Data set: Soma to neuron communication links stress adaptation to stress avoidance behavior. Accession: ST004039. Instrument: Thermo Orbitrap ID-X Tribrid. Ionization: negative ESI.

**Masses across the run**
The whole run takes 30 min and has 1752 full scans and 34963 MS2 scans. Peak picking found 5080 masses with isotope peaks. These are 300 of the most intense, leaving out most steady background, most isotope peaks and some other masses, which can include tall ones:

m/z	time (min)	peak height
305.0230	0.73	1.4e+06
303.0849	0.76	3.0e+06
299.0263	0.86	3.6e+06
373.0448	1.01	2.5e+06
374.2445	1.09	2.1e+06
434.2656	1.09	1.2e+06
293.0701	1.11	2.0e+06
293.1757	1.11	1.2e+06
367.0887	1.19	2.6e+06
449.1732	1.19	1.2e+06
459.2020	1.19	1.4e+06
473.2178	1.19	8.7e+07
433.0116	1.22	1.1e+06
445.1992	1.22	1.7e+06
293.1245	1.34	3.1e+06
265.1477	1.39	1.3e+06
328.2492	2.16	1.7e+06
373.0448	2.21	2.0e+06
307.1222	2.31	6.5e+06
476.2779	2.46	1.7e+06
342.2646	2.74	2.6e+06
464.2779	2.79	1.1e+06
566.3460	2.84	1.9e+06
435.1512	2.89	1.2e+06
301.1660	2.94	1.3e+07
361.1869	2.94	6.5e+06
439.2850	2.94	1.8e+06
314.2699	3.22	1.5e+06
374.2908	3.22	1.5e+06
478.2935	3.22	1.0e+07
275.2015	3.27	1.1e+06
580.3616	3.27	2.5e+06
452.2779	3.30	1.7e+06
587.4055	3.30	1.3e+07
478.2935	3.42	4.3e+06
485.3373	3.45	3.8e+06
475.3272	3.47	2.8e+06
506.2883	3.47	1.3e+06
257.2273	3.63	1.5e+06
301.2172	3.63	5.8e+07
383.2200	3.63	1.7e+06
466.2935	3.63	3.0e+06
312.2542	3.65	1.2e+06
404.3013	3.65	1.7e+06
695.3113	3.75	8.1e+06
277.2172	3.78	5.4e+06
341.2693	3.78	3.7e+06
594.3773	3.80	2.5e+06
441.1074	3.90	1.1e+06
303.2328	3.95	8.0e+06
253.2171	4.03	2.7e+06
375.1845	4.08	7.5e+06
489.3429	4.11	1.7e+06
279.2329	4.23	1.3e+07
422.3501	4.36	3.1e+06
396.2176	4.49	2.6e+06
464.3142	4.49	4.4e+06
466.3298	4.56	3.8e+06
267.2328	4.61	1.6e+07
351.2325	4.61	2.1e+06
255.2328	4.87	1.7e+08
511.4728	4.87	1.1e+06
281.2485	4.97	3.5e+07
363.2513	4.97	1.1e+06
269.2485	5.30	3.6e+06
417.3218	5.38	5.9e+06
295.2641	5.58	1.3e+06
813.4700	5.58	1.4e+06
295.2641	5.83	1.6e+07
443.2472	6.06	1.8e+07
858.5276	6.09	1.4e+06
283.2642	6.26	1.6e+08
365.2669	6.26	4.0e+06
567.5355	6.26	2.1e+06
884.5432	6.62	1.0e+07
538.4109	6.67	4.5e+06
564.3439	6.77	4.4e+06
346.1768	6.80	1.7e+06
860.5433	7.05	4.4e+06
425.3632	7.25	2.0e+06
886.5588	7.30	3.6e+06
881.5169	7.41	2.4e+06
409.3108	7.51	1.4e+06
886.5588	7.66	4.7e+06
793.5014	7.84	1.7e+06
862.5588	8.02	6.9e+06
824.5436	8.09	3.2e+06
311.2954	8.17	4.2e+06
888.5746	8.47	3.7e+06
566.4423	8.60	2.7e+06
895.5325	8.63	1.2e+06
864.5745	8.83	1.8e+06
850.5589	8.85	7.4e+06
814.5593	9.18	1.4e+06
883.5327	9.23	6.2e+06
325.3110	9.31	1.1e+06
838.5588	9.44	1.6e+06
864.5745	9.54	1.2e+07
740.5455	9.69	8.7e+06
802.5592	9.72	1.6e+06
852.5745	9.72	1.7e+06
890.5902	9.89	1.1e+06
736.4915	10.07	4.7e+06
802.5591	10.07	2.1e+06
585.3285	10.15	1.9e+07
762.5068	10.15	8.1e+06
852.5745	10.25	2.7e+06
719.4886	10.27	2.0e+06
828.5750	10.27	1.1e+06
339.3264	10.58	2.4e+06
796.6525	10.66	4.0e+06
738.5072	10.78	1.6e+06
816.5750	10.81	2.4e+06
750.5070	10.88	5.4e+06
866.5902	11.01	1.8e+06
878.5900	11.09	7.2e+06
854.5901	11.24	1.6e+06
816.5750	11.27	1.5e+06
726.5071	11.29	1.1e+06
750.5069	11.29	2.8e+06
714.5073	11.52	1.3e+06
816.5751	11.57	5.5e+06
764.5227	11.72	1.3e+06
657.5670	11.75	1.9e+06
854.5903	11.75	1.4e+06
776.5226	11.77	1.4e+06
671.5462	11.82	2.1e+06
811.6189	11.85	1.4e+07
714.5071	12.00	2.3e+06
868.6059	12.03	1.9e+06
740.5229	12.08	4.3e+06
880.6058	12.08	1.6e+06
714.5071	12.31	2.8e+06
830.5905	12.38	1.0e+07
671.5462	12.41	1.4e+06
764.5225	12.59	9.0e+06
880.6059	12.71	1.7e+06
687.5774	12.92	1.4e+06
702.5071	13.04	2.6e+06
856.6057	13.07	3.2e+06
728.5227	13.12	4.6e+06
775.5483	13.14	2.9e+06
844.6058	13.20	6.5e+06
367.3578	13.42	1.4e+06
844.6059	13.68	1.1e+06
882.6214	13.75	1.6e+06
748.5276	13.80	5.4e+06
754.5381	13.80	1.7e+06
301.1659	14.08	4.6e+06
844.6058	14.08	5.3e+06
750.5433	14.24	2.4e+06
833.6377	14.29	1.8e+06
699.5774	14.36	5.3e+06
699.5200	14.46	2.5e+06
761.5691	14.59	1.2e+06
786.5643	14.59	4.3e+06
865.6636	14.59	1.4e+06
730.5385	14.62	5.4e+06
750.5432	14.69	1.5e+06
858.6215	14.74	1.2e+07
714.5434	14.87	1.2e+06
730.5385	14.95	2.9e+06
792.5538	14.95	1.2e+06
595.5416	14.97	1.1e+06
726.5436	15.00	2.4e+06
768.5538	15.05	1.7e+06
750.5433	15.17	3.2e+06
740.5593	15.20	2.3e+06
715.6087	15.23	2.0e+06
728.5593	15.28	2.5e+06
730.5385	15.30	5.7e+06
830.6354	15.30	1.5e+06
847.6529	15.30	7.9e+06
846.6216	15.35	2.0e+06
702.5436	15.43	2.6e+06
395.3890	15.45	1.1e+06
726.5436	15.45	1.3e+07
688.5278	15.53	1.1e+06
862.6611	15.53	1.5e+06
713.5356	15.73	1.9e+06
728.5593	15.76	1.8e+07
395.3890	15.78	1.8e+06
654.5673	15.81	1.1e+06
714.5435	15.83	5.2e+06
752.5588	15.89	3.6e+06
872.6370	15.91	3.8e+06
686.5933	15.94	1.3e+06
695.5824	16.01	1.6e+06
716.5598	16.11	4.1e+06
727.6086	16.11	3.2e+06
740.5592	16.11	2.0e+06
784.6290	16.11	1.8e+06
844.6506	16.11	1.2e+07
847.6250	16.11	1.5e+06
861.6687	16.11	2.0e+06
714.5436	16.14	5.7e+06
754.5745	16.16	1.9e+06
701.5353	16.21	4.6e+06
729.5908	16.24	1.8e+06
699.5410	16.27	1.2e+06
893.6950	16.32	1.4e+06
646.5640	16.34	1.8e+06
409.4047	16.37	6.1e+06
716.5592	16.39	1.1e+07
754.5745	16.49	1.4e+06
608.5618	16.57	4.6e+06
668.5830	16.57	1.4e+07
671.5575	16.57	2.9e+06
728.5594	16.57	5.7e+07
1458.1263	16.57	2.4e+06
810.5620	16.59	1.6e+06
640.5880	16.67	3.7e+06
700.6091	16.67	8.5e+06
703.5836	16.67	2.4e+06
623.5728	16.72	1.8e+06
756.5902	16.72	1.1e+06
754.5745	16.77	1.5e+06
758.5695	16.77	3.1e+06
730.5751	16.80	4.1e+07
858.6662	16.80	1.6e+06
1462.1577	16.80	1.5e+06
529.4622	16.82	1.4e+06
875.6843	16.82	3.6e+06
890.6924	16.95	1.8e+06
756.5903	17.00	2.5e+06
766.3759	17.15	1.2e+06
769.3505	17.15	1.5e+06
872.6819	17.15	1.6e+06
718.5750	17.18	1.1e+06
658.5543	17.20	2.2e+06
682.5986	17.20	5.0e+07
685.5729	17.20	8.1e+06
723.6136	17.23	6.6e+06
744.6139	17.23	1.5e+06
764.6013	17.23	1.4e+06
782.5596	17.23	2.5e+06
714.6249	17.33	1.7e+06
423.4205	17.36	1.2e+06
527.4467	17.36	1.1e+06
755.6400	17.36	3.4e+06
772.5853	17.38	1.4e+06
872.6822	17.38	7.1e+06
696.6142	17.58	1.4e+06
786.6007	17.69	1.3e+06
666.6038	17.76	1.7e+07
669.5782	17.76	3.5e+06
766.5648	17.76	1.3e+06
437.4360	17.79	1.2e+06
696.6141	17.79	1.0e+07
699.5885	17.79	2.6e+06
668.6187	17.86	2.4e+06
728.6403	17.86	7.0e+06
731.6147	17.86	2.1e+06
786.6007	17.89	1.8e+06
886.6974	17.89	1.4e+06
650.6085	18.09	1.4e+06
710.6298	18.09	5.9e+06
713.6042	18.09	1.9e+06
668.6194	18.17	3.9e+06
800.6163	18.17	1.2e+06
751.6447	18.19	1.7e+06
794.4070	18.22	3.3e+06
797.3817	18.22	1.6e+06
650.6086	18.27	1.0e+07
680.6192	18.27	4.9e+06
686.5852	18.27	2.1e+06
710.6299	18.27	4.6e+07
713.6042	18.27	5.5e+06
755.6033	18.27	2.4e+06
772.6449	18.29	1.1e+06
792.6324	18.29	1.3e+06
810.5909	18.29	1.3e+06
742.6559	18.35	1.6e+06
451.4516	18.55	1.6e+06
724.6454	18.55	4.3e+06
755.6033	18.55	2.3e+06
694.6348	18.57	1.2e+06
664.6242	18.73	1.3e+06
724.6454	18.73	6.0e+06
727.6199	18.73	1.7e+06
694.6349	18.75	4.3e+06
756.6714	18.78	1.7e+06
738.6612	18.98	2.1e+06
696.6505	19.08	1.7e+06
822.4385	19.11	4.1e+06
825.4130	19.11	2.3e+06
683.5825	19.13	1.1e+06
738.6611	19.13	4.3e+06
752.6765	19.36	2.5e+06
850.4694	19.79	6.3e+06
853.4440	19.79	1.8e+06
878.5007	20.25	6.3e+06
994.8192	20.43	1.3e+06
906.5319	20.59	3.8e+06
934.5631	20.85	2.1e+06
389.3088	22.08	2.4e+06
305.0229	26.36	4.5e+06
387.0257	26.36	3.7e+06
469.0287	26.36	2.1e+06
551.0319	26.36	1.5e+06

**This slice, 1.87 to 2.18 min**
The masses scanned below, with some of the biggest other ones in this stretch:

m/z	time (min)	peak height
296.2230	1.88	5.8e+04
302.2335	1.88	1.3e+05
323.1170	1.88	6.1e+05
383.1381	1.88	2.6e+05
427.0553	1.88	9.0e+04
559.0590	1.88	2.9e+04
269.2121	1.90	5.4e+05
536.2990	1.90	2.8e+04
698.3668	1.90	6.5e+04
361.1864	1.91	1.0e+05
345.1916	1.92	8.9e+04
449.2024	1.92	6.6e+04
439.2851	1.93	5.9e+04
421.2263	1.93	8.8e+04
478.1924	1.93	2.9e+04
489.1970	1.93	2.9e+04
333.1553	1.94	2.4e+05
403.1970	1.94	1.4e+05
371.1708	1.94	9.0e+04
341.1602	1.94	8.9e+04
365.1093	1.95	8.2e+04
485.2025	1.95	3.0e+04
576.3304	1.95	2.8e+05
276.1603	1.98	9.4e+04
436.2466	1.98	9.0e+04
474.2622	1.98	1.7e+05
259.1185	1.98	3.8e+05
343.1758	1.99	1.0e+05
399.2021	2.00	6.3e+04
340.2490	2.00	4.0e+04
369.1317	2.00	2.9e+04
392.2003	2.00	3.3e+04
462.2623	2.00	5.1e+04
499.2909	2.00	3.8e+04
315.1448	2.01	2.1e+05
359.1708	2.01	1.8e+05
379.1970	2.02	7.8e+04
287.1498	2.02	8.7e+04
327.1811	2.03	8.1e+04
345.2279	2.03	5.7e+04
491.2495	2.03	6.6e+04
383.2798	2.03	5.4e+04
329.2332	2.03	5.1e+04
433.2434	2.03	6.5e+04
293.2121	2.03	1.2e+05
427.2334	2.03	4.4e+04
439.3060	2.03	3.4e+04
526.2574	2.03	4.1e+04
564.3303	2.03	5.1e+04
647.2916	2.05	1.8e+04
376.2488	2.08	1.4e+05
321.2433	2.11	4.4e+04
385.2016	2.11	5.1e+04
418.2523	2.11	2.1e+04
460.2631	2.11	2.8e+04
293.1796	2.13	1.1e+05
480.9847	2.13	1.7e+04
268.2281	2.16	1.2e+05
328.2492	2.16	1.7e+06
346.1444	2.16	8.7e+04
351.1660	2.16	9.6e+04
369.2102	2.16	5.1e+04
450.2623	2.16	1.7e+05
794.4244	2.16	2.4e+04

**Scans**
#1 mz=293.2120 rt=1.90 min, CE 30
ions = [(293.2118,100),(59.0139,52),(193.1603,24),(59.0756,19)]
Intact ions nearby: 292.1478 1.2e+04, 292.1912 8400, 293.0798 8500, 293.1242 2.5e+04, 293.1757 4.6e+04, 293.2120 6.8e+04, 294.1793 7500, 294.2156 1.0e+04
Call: Ion formula C18H29O3-; adduct and structure open. Estimated probability 0.98.
Assigned peaks: m/z 293.2118 precursor; m/z 193.1603 C13H21O-; m/z 59.0139 C2H3O2-

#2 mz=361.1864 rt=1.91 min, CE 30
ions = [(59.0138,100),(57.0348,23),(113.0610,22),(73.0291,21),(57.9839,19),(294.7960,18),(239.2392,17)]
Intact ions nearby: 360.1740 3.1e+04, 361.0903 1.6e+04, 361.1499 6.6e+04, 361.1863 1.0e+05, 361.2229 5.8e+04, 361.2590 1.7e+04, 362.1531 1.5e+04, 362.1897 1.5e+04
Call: Ion formula C17H29O8-; adduct and structure open. Estimated probability 1.00.
Assigned peaks: m/z 113.0610 C6H9O2-; m/z 73.0291 C3H5O2-; m/z 59.0138 C2H3O2-; m/z 57.0348 C3H5O-

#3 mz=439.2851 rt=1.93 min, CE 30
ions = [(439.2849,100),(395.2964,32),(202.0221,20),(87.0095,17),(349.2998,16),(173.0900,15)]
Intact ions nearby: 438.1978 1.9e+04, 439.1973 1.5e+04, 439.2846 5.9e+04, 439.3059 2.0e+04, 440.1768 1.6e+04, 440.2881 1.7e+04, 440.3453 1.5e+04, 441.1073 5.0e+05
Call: Tentative composition C28H39O4-. A better scan would help confirm this. The spectrum may be mixed.

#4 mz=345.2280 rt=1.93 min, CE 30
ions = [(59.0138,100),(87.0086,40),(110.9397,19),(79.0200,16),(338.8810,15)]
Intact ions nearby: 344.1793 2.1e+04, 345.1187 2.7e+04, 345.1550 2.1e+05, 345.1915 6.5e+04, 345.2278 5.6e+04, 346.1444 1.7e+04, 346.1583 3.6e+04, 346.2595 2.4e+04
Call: Ion formula C18H33O6-; adduct and structure open. Estimated probability 0.97.
Assigned peaks: m/z 87.0086 C3H3O3-; m/z 59.0138 C2H3O2-

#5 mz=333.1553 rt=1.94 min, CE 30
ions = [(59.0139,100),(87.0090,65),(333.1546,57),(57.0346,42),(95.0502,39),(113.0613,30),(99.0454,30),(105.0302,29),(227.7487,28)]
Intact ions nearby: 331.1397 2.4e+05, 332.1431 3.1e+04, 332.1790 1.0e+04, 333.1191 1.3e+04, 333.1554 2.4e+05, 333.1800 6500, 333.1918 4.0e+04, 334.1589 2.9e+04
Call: Ion formula C15H25O8-; adduct and structure open. Estimated probability 0.98.
Assigned peaks: m/z 333.1546 precursor; m/z 113.0613 C6H9O2-; m/z 99.0454 C5H7O2-; m/z 95.0502 C6H7O-; m/z 87.0090 C3H3O3-; m/z 59.0139 C2H3O2-; m/z 57.0346 C3H5O-

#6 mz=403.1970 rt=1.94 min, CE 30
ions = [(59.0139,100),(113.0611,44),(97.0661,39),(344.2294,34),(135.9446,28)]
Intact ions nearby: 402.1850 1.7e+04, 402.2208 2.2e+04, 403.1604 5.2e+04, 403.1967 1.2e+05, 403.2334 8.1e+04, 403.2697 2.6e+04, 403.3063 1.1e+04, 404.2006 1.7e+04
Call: Tentative composition C19H31O9-. Estimated probability 0.64. The spectrum may be mixed.
Assigned peaks: m/z 113.0611 C6H9O2-; m/z 97.0661 C6H9O-; m/z 59.0139 C2H3O2-

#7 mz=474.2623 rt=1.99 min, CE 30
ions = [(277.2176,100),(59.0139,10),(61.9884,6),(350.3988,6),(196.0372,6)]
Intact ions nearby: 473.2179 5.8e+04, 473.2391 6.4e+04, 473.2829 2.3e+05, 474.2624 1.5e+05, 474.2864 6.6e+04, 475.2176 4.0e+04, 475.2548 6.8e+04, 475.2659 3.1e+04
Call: lysophosphatidylethanolamine; LPE 18:3; C23H42NO7P; [M-H]-.
Assigned peaks: m/z 277.2176 C18H29O2-; m/z 196.0372 C5H11NO5P-; m/z 59.0139 C2H3O2-

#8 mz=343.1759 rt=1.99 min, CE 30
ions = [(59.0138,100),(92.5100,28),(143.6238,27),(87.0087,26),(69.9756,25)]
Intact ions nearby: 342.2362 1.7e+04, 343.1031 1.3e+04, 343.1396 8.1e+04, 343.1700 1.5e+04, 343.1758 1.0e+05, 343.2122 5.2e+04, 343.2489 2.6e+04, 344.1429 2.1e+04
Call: Tentative composition C17H27O7-. Estimated probability 0.85. The spectrum may be mixed.
Assigned peaks: m/z 87.0087 C3H3O3-; m/z 59.0138 C2H3O2-

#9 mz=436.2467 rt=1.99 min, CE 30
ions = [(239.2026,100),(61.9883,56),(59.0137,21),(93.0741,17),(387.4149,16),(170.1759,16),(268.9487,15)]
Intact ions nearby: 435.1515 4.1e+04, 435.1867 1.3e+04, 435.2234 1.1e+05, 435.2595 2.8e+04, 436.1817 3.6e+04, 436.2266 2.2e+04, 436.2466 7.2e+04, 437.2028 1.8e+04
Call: Tentative composition C20H39NO7P-. Estimated probability 0.65.
Assigned peaks: m/z 239.2026 C15H27O2-; m/z 59.0137 C2H3O2-

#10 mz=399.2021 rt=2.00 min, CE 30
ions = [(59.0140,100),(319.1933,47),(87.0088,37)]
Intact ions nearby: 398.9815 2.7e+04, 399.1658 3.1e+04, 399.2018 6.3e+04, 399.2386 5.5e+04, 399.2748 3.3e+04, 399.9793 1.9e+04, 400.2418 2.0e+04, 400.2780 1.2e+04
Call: Tentative composition C20H31O8-. Estimated probability 0.67. The spectrum may be mixed.
Assigned peaks: m/z 87.0088 C3H3O3-; m/z 59.0140 C2H3O2-

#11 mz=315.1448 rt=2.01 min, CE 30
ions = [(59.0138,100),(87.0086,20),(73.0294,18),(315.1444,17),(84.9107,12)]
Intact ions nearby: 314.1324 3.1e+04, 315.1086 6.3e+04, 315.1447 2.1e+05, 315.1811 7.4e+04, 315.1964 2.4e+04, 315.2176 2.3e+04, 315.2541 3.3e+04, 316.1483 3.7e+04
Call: Ion formula C15H23O7-; adduct and structure open. Estimated probability 0.92.
Assigned peaks: m/z 315.1444 precursor; m/z 87.0086 C3H3O3-; m/z 73.0294 C3H5O2-; m/z 59.0138 C2H3O2-

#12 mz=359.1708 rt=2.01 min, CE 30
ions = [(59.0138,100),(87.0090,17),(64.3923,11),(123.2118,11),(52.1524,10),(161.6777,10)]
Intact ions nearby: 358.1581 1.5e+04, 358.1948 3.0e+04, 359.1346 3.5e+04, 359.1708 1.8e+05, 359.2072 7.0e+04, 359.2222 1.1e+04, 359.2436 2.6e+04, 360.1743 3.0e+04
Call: Ion formula C17H27O8-; adduct and structure open. Estimated probability 0.97.
Assigned peaks: m/z 87.0090 C3H3O3-; m/z 59.0138 C2H3O2-

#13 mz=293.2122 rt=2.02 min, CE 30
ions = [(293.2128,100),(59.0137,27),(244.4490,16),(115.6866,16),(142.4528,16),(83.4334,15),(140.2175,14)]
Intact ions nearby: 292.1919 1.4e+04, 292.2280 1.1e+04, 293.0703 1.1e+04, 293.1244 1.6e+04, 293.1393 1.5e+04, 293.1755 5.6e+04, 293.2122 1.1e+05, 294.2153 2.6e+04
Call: Ion formula C18H29O3-; adduct and structure open. A better scan would help confirm this.

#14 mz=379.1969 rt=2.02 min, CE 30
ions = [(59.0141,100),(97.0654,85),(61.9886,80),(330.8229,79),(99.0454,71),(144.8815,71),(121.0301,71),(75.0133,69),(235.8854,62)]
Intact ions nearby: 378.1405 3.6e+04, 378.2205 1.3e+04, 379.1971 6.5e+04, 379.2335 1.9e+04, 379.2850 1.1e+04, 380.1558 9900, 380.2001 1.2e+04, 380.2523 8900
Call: Tentative composition C17H31O9-. Some main peaks are unassigned, so the spectrum may be mixed. The spectrum may be mixed.

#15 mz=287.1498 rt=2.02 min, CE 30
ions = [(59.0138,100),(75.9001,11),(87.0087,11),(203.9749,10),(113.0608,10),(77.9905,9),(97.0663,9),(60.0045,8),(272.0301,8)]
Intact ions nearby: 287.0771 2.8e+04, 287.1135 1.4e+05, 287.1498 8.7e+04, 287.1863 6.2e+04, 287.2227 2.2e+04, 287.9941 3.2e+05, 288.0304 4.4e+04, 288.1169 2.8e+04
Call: Tentative composition C14H23O6-. A better scan would help confirm this. Estimated probability 0.90. The spectrum may be mixed.
Assigned peaks: m/z 113.0608 C6H9O2-; m/z 97.0663 C6H9O-; m/z 87.0087 C3H3O3-; m/z 59.0138 C2H3O2-

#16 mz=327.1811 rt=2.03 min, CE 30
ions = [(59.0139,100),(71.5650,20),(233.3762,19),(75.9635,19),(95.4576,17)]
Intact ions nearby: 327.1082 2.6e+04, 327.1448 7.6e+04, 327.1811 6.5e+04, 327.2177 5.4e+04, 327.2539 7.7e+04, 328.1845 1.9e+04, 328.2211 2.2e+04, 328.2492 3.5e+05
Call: Ion formula C17H27O6-; adduct and structure open. A better scan would help confirm this. Estimated probability 0.96. The spectrum may be mixed.
Assigned peaks: m/z 59.0139 C2H3O2-

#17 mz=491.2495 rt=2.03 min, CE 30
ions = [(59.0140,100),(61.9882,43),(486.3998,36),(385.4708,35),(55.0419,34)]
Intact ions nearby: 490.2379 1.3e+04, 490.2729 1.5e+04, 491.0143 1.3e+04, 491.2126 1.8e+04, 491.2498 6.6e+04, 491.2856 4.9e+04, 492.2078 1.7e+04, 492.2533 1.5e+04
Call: Tentative composition C23H39O11-. This ion alone may not settle the call. Some main peaks are unassigned, so the spectrum may be mixed. The spectrum may be mixed.

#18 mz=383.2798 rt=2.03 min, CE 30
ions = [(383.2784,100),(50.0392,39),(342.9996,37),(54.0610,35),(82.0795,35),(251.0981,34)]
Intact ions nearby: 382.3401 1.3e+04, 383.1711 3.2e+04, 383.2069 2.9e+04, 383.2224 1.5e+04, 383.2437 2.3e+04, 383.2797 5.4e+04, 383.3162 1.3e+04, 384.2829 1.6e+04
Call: Tentative composition C22H39O5-. A better scan would help confirm this. Some main peaks are unassigned, so the spectrum may be mixed. The spectrum may be mixed.

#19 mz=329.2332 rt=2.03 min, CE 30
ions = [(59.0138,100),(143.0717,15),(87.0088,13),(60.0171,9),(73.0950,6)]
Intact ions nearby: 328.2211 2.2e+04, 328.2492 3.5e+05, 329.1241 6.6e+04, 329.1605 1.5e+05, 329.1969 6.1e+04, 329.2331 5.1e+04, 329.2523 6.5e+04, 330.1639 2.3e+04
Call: Tentative composition C18H33O5-. Estimated probability 0.57. The spectrum may be mixed.
Assigned peaks: m/z 143.0717 C7H11O3-; m/z 87.0088 C3H3O3-; m/z 59.0138 C2H3O2-

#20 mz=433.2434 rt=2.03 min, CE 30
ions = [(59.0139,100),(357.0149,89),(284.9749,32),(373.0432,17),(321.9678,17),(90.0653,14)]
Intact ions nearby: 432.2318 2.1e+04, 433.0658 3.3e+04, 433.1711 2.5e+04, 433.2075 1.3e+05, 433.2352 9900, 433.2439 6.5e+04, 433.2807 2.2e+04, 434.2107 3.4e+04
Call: Tentative composition C21H37O9-. A better scan would help confirm this. Some main peaks are unassigned, so the spectrum may be mixed. The spectrum may be mixed.

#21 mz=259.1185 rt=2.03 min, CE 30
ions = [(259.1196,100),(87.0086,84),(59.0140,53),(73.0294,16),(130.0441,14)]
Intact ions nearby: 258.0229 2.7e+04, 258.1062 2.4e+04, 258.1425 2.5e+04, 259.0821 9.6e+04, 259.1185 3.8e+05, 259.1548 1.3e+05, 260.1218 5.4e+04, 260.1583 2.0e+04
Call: Ion formula C12H19O6-; adduct and structure open. Estimated probability 0.99.
Assigned peaks: m/z 259.1196 precursor; m/z 87.0086 C3H3O3-; m/z 73.0294 C3H5O2-; m/z 59.0140 C2H3O2-

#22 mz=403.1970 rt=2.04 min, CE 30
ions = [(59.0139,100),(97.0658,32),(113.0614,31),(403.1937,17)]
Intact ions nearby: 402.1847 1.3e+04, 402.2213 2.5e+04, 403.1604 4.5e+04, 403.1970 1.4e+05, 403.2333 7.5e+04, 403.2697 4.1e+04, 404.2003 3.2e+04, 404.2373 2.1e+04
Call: Ion formula C19H31O9-; adduct and structure open. Estimated probability 0.99.
Assigned peaks: m/z 403.1937 precursor; m/z 113.0614 C6H9O2-; m/z 97.0658 C6H9O-; m/z 59.0139 C2H3O2-

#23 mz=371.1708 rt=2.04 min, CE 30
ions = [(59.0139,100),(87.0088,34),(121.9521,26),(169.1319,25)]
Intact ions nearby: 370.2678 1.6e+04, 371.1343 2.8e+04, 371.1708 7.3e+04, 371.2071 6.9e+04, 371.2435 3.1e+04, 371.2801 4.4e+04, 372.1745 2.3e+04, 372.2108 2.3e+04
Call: Ion formula C18H27O8-; adduct and structure open. Estimated probability 0.90.
Assigned peaks: m/z 87.0088 C3H3O3-; m/z 59.0139 C2H3O2-

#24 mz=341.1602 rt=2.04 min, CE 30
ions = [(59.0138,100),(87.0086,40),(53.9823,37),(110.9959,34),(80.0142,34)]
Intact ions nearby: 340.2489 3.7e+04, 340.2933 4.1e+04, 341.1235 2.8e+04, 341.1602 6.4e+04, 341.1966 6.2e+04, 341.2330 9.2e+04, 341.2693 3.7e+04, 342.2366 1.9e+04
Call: Ion formula C17H25O7-; adduct and structure open. Estimated probability 0.90.
Assigned peaks: m/z 87.0086 C3H3O3-; m/z 59.0138 C2H3O2-

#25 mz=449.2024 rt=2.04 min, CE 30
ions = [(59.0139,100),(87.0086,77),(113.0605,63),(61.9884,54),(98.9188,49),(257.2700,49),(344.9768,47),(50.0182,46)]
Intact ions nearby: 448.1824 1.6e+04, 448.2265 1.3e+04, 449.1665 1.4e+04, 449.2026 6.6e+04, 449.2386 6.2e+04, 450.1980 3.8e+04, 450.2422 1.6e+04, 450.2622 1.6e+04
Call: Tentative composition C20H33O11-. This ion alone may not settle the call. Some main peaks are unassigned, so the spectrum may be mixed. The spectrum may be mixed.

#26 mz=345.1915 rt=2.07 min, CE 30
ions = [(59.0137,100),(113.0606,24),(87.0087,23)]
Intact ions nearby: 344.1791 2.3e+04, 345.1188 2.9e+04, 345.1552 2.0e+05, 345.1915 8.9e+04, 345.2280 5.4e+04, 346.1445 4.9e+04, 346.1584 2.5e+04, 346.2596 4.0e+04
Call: Ion formula C17H29O7-; adduct and structure open. Estimated probability 0.97.
Assigned peaks: m/z 113.0606 C6H9O2-; m/z 87.0087 C3H3O3-; m/z 59.0137 C2H3O2-

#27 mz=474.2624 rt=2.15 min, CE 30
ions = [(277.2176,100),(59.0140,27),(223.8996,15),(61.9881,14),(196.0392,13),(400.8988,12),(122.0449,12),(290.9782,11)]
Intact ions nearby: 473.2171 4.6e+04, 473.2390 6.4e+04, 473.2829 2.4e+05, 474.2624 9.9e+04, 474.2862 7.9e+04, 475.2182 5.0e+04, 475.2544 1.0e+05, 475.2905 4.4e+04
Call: Lipid: LPE 18:3 (C23H42NO7P, [M-H]-).
Assigned peaks: m/z 277.2176 C18H29O2-; m/z 59.0140 C2H3O2-

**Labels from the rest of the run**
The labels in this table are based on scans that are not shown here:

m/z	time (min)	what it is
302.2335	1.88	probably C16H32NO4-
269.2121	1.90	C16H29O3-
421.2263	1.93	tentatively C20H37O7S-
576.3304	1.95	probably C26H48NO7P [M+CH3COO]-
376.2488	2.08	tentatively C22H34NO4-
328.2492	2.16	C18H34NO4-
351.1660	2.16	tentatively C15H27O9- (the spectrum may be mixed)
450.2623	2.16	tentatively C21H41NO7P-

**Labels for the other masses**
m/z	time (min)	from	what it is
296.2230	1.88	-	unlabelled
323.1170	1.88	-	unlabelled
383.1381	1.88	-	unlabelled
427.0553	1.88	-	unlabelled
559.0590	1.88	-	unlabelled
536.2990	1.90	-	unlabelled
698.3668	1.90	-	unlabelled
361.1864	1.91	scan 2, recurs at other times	C17H29O8- (perhaps background, or a peak's tail)
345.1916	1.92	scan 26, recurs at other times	C17H29O7- (perhaps background, or a peak's tail)
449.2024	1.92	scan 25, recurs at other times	tentatively C20H33O11- (the spectrum may be mixed) (perhaps background, or a peak's tail)
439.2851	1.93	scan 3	tentatively C28H39O4- (the spectrum may be mixed)
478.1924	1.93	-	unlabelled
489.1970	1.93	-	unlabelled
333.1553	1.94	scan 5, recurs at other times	C15H25O8- (perhaps background, or a peak's tail)
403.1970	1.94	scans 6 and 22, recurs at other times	tentatively C19H31O9- (the spectrum may be mixed) (perhaps background, or a peak's tail)
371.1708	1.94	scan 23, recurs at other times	C18H27O8- (perhaps background, or a peak's tail)
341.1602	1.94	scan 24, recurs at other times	C17H25O7- (perhaps background, or a peak's tail)
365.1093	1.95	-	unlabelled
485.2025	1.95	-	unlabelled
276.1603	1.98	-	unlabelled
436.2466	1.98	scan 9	tentatively C20H39NO7P-
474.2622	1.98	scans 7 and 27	LPE 18:3, C23H42NO7P [M-H]-
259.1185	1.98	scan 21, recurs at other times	C12H19O6- (perhaps background, or a peak's tail)
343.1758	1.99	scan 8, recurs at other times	tentatively C17H27O7- (the spectrum may be mixed) (perhaps background, or a peak's tail)
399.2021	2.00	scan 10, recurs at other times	tentatively C20H31O8- (the spectrum may be mixed) (perhaps background, or a peak's tail)
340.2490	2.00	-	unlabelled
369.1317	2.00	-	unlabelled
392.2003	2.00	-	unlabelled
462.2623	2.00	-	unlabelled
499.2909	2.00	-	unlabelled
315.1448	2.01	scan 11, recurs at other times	C15H23O7- (perhaps background, or a peak's tail)
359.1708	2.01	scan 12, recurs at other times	C17H27O8- (perhaps background, or a peak's tail)
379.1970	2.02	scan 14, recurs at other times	tentatively C17H31O9- (the spectrum may be mixed) (perhaps background, or a peak's tail)
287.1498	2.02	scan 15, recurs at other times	tentatively C14H23O6- (the spectrum may be mixed) (perhaps background, or a peak's tail)
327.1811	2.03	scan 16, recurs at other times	probably C17H27O6- (the spectrum may be mixed) (perhaps background, or a peak's tail)
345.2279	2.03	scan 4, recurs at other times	C18H33O6- (perhaps background, or a peak's tail)
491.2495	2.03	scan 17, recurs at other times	tentatively C23H39O11- (the spectrum may be mixed) (perhaps background, or a peak's tail)
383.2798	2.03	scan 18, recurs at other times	tentatively C22H39O5- (the spectrum may be mixed) (perhaps background, or a peak's tail)
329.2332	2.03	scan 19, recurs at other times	tentatively C18H33O5- (the spectrum may be mixed) (perhaps background, or a peak's tail)
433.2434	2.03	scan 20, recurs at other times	tentatively C21H37O9- (the spectrum may be mixed) (perhaps background, or a peak's tail)
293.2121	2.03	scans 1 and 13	C18H29O3-
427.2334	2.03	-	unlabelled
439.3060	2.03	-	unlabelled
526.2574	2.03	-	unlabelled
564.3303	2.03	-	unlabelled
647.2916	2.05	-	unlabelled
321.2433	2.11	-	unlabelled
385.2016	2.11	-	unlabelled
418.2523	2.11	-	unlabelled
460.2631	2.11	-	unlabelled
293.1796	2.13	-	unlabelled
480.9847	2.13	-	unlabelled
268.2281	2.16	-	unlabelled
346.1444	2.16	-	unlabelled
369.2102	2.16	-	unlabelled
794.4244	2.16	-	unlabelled